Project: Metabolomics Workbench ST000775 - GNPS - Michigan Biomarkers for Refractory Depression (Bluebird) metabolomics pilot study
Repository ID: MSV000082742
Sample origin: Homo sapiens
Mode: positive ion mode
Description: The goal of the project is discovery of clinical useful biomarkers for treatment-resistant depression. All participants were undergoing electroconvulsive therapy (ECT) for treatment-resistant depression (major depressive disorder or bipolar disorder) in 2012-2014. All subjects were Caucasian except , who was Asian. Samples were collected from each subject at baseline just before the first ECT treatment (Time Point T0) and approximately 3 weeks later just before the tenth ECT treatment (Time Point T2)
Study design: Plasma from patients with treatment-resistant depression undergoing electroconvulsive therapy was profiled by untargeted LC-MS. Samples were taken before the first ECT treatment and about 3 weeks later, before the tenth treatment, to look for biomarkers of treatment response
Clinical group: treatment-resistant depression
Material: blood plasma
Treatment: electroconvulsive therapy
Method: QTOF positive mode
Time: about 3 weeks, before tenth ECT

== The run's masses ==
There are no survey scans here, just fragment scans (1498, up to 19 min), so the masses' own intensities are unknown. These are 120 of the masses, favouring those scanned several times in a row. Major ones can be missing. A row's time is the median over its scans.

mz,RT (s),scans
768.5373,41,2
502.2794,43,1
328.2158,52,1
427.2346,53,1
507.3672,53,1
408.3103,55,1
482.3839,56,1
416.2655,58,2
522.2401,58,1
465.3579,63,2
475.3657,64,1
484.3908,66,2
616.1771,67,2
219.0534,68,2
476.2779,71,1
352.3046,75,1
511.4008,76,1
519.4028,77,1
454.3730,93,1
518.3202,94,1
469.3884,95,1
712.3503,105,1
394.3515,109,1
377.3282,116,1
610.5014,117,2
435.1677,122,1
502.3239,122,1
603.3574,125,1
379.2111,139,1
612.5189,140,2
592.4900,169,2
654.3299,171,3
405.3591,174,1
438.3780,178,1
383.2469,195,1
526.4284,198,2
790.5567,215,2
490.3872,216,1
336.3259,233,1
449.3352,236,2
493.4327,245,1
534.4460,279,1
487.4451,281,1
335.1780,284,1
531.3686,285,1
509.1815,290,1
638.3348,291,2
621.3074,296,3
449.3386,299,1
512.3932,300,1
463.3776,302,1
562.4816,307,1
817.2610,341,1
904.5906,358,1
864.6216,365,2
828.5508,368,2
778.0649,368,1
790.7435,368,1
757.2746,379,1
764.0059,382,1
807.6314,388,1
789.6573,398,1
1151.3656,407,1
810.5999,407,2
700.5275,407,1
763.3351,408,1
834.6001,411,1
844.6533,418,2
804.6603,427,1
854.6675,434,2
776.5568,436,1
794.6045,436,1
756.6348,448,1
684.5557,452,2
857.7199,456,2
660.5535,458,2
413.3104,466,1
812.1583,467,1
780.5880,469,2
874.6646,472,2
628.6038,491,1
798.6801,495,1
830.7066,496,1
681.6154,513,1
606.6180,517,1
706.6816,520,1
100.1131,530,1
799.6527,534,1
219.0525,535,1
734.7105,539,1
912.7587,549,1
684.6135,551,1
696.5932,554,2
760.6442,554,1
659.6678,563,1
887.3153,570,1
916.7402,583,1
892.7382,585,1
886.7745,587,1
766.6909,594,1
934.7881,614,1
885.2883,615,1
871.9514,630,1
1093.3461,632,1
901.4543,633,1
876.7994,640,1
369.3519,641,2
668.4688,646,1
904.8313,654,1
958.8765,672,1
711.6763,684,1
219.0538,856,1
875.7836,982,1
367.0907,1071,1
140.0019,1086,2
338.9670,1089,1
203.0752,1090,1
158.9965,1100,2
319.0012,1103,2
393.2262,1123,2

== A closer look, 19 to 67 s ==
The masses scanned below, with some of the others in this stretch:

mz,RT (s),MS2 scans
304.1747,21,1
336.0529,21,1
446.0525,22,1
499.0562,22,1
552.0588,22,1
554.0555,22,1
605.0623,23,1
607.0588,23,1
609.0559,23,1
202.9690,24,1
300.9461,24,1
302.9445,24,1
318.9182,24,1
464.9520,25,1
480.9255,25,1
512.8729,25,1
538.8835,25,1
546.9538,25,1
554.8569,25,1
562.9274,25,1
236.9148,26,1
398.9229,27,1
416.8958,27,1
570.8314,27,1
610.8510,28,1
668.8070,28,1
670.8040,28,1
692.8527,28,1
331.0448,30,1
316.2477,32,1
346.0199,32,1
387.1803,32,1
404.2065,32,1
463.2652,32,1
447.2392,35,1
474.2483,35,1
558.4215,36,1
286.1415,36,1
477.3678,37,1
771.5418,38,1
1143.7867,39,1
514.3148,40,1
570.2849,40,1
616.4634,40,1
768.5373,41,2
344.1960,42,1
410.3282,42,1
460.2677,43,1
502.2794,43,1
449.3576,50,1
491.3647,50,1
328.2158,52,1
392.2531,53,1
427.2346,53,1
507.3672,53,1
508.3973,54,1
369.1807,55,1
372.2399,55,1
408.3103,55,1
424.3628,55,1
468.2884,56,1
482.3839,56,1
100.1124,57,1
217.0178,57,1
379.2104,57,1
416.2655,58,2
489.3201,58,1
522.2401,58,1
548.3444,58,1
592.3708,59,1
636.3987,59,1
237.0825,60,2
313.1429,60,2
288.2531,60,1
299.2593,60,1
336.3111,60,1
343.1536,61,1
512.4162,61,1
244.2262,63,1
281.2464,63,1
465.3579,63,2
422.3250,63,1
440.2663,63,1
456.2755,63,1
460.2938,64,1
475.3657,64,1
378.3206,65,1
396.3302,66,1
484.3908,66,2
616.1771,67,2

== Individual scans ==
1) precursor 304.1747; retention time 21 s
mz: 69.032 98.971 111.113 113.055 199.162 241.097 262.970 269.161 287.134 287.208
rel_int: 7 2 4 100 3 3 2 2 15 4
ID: Ion formula probably C14H26NO6+. Much of the strong signal is not assigned to this ion.

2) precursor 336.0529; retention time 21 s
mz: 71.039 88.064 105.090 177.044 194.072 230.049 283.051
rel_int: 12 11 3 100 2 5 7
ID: Likely metal adduct ion. Estimated probability 0.55.

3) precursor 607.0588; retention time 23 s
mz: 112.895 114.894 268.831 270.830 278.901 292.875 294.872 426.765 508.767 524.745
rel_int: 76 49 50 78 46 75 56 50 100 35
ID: Likely inorganic or metal-containing ion. Estimated probability 0.80.

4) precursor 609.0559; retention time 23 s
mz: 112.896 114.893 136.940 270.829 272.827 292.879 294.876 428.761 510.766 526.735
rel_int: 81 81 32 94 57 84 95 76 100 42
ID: Likely inorganic or metal-containing ion. Estimated probability 0.80.

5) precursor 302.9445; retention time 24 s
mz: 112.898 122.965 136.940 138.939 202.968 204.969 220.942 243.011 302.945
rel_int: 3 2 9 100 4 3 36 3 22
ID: Likely inorganic or metal-containing ion. Estimated probability 0.80.

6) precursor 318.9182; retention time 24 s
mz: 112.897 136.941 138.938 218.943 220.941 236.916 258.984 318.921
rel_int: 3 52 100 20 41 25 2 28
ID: Likely inorganic or metal-containing ion. Estimated probability 0.80.

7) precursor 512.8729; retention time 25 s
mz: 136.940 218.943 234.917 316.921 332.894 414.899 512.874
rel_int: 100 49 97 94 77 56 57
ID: Likely inorganic or metal-containing ion. Estimated probability 0.80.

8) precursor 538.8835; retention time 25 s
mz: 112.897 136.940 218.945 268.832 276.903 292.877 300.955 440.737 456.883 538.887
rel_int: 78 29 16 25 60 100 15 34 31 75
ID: Likely inorganic or metal-containing ion. Estimated probability 0.80.

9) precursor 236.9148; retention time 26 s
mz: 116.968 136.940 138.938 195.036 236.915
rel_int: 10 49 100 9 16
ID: Likely inorganic or metal-containing ion. A better scan would help confirm this. Estimated probability 0.78.

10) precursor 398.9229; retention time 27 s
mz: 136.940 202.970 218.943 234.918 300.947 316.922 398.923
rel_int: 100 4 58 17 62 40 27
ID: Likely inorganic or metal-containing ion. Estimated probability 0.80.

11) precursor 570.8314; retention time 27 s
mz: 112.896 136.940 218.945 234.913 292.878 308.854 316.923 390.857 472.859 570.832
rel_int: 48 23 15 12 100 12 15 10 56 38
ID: Likely inorganic or metal-containing ion. Estimated probability 0.80.

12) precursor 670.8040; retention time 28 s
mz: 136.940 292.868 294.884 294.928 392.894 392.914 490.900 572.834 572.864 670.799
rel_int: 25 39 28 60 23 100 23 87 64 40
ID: Likely inorganic or metal-containing ion. A better scan would help confirm this. Estimated probability 0.66.

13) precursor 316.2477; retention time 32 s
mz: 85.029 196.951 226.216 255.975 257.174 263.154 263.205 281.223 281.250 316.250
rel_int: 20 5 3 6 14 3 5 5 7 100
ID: Peaks explained: 257.174 C14H25O4+, 85.029 C4H5O2+. Ion formula C17H34NO4+; adduct and structure open. Estimated probability 0.98.

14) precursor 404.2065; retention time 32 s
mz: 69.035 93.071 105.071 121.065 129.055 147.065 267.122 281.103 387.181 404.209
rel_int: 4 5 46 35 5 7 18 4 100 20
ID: Peaks explained: 387.181 C22H27O6+, 121.065 C8H9O+, 105.071 C8H9+. Likely formula C22H26O6 ([M+NH4]+, ion C22H30NO6+). Estimated probability 0.99.
Ranked candidates for C22H26O6 [M+NH4]+: Cc1ccc(C2OC3COC(c4ccc(C)cc4)OC3C(C(O)CO)O2)cc1, p=0.47; Cc1cccc(C2OC3COC(c4cccc(C)c4)OC3C(C(O)CO)O2)c1, p=0.06; Cc1ccccc1C1OC2COC(c3ccccc3C)OC2C(C(O)CO)O1, p=0.05; Cc1ccc(C2OCC(C3OC(c4ccc(C)cc4)OC3C(O)CO)O2)cc1, p=0.04; other, p=0.38

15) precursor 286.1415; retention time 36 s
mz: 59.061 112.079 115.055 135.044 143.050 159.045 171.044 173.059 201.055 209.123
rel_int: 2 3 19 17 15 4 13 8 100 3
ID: Losses: C5H11N (piperidine) to 201.055. C17H19NO3, seen as [M+H]+. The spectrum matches Piperine, O=C(C=CC=Cc1ccc2c(c1)OCO2)N1CCCCC1 (MSI level 2).

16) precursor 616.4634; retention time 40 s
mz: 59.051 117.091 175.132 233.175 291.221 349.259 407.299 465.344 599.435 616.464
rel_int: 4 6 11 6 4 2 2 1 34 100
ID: Assigned ions: 599.435 C30H63O11+, 233.175 C12H25O4+, 117.091 C6H13O2+. Tentatively PPG (10), CC(O)COC(C)COC(C)COC(C)COC(C)COC(C)COC(C)COC(C)COC(C)COC(C)CO (C30H62O11, [M+NH4]+). Estimated probability 0.67.
Ranked candidates for C30H62O11 [M+NH4]+: PPG (10), CC(O)COC(C)COC(C)COC(C)COC(C)COC(C)COC(C)COC(C)COC(C)COC(C)CO, p=0.67; CC(O)COC(C)COC(C)COC(C)COC(C)COCC(C)OCC(C)OCC(C)OCC(C)OCC(C)O, p=0.11; other, p=0.22

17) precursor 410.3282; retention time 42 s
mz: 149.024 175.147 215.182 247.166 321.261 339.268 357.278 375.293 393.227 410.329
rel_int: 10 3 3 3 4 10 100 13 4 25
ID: Fragments: 375.293 C24H39O3+, 357.278 C24H37O2+, 339.268 C24H35O+, 149.024 C8H5O3+. [M+NH4]+ of C24H40O4: ChenoDeoxyCholic acid, CC(CCC(=O)O)C1CCC2C3C(O)CC4CC(O)CCC4(C)C3CCC12C, or an isomer much like it. Estimated probability 0.95.

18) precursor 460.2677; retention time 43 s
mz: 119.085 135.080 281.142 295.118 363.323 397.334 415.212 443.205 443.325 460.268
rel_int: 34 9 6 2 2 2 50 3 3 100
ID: Mass differences fit C2H7N to 415.212. Peaks explained: 415.212 C24H31O6+, 295.118 C15H19O6+, 135.080 C9H11O+, 119.085 C9H11+. Ion formula probably C26H38NO6+. Estimated probability 0.59.

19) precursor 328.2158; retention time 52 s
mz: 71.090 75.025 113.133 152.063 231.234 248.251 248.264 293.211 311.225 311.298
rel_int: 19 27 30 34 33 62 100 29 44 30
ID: Mass differences fit HPO3 to 248.251. Small ions: 113.133 C8H17+. No formula scored well. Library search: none.

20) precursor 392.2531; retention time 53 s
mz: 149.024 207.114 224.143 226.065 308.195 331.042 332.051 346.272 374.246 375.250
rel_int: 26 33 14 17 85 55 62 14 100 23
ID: Ion formula probably C21H34N3O4+. This spectrum alone may not be enough to confirm it. Estimated probability 0.52.

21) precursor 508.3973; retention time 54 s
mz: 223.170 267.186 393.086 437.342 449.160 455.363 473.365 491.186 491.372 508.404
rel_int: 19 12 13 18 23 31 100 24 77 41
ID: Mass differences fit NH3 to 491.372. Fragments: 491.372 C30H51O5+, 473.365 C30H49O4+, 223.170 C14H23O2+. Ion formula probably C30H54NO5+. Estimated probability 0.54.

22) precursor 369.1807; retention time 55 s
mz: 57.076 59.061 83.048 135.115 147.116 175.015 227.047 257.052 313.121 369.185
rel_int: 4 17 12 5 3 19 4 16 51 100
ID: Mass differences fit C4H8 to 313.121. Peaks explained: 313.121 C17H17N2O4+, 227.047 C12H7N2O3+, 59.061 C2H7N2+. Ion formula probably C21H25N2O4+. Estimated probability 0.73.

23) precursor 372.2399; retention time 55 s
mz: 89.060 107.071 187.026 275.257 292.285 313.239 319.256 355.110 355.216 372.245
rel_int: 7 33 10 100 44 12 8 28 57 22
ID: Mass differences fit NH3 to 355.216, SO3 to 292.285. Assigned ions: 355.216 C16H35O6S+, 275.257 C16H35O3+, 107.071 C4H11O3+, 89.060 C4H9O2+. Tentatively 2-(2-dodecoxyethoxy)ethyl hydrogen sulfate, CCCCCCCCCCCCOCCOCCOS(=O)(=O)O or a related isomer (C16H34O6S, [M+NH4]+). Estimated probability 0.60.

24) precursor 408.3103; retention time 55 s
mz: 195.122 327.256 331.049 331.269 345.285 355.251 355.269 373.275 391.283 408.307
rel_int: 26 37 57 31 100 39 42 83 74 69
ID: Mass differences fit H2O + NH3 to 373.275. No formula scored well. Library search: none.

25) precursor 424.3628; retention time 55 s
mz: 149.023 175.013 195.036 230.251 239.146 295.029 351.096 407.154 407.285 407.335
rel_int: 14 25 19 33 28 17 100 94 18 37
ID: Ion formula probably C22H50NO6+. This spectrum alone may not be enough to confirm it. Much of the strong signal is not assigned to this ion.

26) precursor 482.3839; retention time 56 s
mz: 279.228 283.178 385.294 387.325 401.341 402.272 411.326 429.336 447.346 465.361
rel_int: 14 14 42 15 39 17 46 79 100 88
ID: Mass differences fit NH3 to 465.361. Fragments: 465.361 C28H49O5+, 447.346 C28H47O4+, 429.336 C28H45O3+. Likely formula C28H48O5 ([M+NH4]+, ion C28H52NO5+). Estimated probability 0.81.

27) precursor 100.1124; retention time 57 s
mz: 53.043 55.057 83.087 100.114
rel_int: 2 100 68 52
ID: Ion formula C6H14N+; adduct and structure open.

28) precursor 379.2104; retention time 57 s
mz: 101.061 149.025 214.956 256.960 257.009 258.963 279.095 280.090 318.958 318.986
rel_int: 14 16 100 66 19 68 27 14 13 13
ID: Small ions: 101.061 C5H9O2+. No formula scored well. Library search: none.

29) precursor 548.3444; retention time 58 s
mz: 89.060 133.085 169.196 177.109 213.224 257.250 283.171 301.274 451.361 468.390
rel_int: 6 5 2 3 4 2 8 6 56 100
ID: Mass differences fit SO3 to 468.390. Peaks explained: 451.361 C24H51O7+, 301.274 C18H37O3+, 89.060 C4H9O2+. Ion formula probably C24H54NO10S+.

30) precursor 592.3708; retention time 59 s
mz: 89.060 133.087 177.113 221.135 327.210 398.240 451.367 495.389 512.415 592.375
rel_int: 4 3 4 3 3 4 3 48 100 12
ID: Mass differences fit SO3 to 512.415. Assigned product ions: 495.389 C26H55O8+, 89.060 C4H9O2+. Ion formula probably C26H58NO11S+.

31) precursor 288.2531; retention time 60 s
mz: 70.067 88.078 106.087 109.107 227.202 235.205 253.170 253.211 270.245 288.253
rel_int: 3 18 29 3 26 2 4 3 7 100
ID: Mass differences fit H2O to 270.245. Small ions: 106.087 C4H12NO2+. No formula scored well. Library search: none.

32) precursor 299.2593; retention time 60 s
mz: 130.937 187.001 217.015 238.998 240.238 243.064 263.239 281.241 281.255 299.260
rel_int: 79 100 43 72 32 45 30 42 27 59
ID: Mass differences fit 2 H2O to 263.239. Ion formula probably C18H35O3+. Much of the strong signal is not assigned to this ion.

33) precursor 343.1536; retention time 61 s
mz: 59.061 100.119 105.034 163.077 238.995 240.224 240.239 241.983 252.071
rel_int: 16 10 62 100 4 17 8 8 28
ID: Fragments: 163.077 C10H11O2+, 105.034 C7H5O+. [M+H]+ of C20H22O5; probably Di(propylene glycol) dibenzoate, CC(COCC(C)OC(=O)c1ccccc1)OC(=O)c1ccccc1 or a near isomer. Estimated probability 0.72.
Ranked candidates for C20H22O5 [M+H]+: Di(propylene glycol) dibenzoate, CC(COCC(C)OC(=O)c1ccccc1)OC(=O)c1ccccc1, p=0.50; 2-(2-benzoyloxypropoxy)propyl benzoate, CC(COC(=O)c1ccccc1)OCC(C)OC(=O)c1ccccc1, p=0.24; 3-(3-benzoyloxypropoxy)propyl benzoate, O=C(OCCCOCCCOC(=O)c1ccccc1)c1ccccc1, p=0.13; other, p=0.13

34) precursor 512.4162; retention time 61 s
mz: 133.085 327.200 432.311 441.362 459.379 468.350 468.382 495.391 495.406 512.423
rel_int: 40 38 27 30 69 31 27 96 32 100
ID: Mass differences fit NH3 to 495.391. No formula scored well. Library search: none.

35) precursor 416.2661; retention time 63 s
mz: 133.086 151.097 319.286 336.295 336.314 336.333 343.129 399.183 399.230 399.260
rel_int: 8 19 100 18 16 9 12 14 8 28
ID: Tentatively 2-[2-(2-dodecoxyethoxy)ethoxy]ethyl hydrogen sulfate, CCCCCCCCCCCCOCCOCCOCCOS(=O)(=O)O or a related isomer (C18H38O7S, [M+NH4]+). A better scan would help confirm this. Estimated probability 0.56.

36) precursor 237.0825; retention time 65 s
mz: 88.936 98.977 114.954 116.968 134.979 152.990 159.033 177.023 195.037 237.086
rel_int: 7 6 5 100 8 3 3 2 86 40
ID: Likely inorganic or metal-containing ion. Estimated probability 0.93.

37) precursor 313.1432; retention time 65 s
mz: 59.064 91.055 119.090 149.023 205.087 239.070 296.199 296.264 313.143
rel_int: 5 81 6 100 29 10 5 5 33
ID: Assigned product ions: 149.023 C8H5O3+, 91.055 C7H7+. [M+H]+ of C19H20O4; probably Benzyl butyl phthalate, CCCCOC(=O)c1ccccc1C(=O)OCc1ccccc1 or a near isomer. Estimated probability 0.81.
Ranked candidates for C19H20O4 [M+H]+: Benzyl butyl phthalate, CCCCOC(=O)c1ccccc1C(=O)OCc1ccccc1, p=0.45; other, p=0.55

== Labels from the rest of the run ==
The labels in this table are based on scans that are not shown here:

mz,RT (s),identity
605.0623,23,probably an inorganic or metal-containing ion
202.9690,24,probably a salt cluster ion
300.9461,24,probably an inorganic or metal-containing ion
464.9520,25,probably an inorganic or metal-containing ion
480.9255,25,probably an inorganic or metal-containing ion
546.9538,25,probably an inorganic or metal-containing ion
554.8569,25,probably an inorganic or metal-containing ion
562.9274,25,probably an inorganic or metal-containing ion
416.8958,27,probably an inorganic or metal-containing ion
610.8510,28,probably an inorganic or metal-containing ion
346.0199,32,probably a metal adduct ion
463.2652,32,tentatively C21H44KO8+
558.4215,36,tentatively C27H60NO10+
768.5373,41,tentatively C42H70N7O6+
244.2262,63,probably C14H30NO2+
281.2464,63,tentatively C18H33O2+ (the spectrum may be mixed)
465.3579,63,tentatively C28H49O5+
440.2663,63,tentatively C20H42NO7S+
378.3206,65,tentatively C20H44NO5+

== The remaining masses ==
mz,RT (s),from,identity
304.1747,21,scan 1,tentatively C14H26NO6+ (the spectrum may be mixed)
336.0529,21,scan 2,probably a metal adduct ion
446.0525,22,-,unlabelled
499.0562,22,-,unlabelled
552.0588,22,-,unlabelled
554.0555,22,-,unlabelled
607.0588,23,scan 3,probably an inorganic or metal-containing ion
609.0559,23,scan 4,probably an inorganic or metal-containing ion
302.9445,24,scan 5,probably an inorganic or metal-containing ion
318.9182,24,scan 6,probably an inorganic or metal-containing ion
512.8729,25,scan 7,probably an inorganic or metal-containing ion
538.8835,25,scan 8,probably an inorganic or metal-containing ion
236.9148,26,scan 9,probably an inorganic or metal-containing ion
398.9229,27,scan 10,probably an inorganic or metal-containing ion
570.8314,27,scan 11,probably an inorganic or metal-containing ion
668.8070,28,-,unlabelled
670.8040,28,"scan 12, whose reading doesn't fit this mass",unlabelled
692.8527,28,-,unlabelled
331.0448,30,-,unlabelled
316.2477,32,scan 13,C17H34NO4+
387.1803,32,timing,probably [M+H]+ of the molecule that gives 404.2065 (C22H26O6)
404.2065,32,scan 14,probably C22H26O6 [M+NH4]+
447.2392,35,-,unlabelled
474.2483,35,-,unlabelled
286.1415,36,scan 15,"putatively Piperine, C17H19NO3 [M+H]+"
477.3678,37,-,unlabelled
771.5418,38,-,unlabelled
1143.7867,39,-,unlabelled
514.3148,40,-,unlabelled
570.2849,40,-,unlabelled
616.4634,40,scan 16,"tentatively PPG (10), C30H62O11 [M+NH4]+, usually a lab contaminant"
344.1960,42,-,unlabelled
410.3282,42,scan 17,"ChenoDeoxyCholic acid or an isomer, C24H40O4 [M+NH4]+"
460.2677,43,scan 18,tentatively C26H38NO6+
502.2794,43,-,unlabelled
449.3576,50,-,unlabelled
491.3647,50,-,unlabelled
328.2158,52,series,"probably an ethoxylated polymer, in a series 44.026 Da apart in neutral mass"
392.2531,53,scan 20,tentatively C21H34N3O4+
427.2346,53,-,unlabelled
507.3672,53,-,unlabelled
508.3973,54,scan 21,tentatively C30H54NO5+
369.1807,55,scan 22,tentatively C21H25N2O4+
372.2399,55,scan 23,"tentatively 2-(2-dodecoxyethoxy)ethyl hydrogen sulfate or an isomer, C16H34O6S [M+NH4]+, usually a lab contaminant"
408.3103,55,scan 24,unlabelled
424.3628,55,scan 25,tentatively C22H50NO6+ (the spectrum may be mixed)
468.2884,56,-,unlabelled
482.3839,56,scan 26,probably C28H48O5 [M+NH4]+
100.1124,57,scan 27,probably C6H14N+
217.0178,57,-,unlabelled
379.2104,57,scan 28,unlabelled
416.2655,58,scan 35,"tentatively 2-[2-(2-dodecoxyethoxy)ethoxy]ethyl hydrogen sulfate or an isomer, C18H38O7S [M+NH4]+, usually a lab contaminant"
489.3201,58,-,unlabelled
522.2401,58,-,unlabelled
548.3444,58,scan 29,"tentatively C24H54NO10S+, in a PEG-type series, so probably a contaminant"
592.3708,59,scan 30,"tentatively C26H58NO11S+, in a PEG-type series, so probably a contaminant"
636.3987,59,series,"probably an ethoxylated polymer, in a series 44.026 Da apart in neutral mass"
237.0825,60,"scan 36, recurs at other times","probably an inorganic or metal-containing ion (perhaps background, or a peak's tail)"
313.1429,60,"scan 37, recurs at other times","likely Benzyl butyl phthalate or an isomer, C19H20O4 [M+H]+, usually a lab contaminant (perhaps background, or a peak's tail)"
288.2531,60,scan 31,unlabelled
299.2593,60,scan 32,tentatively C18H35O3+ (the spectrum may be mixed)
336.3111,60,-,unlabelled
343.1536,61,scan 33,"likely Di(propylene glycol) dibenzoate or an isomer, C20H22O5 [M+H]+, usually a lab contaminant"
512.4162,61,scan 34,unlabelled
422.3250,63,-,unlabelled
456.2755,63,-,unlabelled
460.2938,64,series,"probably an ethoxylated polymer, in a series 44.026 Da apart in neutral mass"
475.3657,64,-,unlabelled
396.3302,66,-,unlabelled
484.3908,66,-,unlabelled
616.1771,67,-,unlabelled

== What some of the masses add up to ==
- At 32 s, 2 masses probably come from one molecule, C22H26O6: 404.2065 [M+NH4]+ and 387.1803 [M+H]+.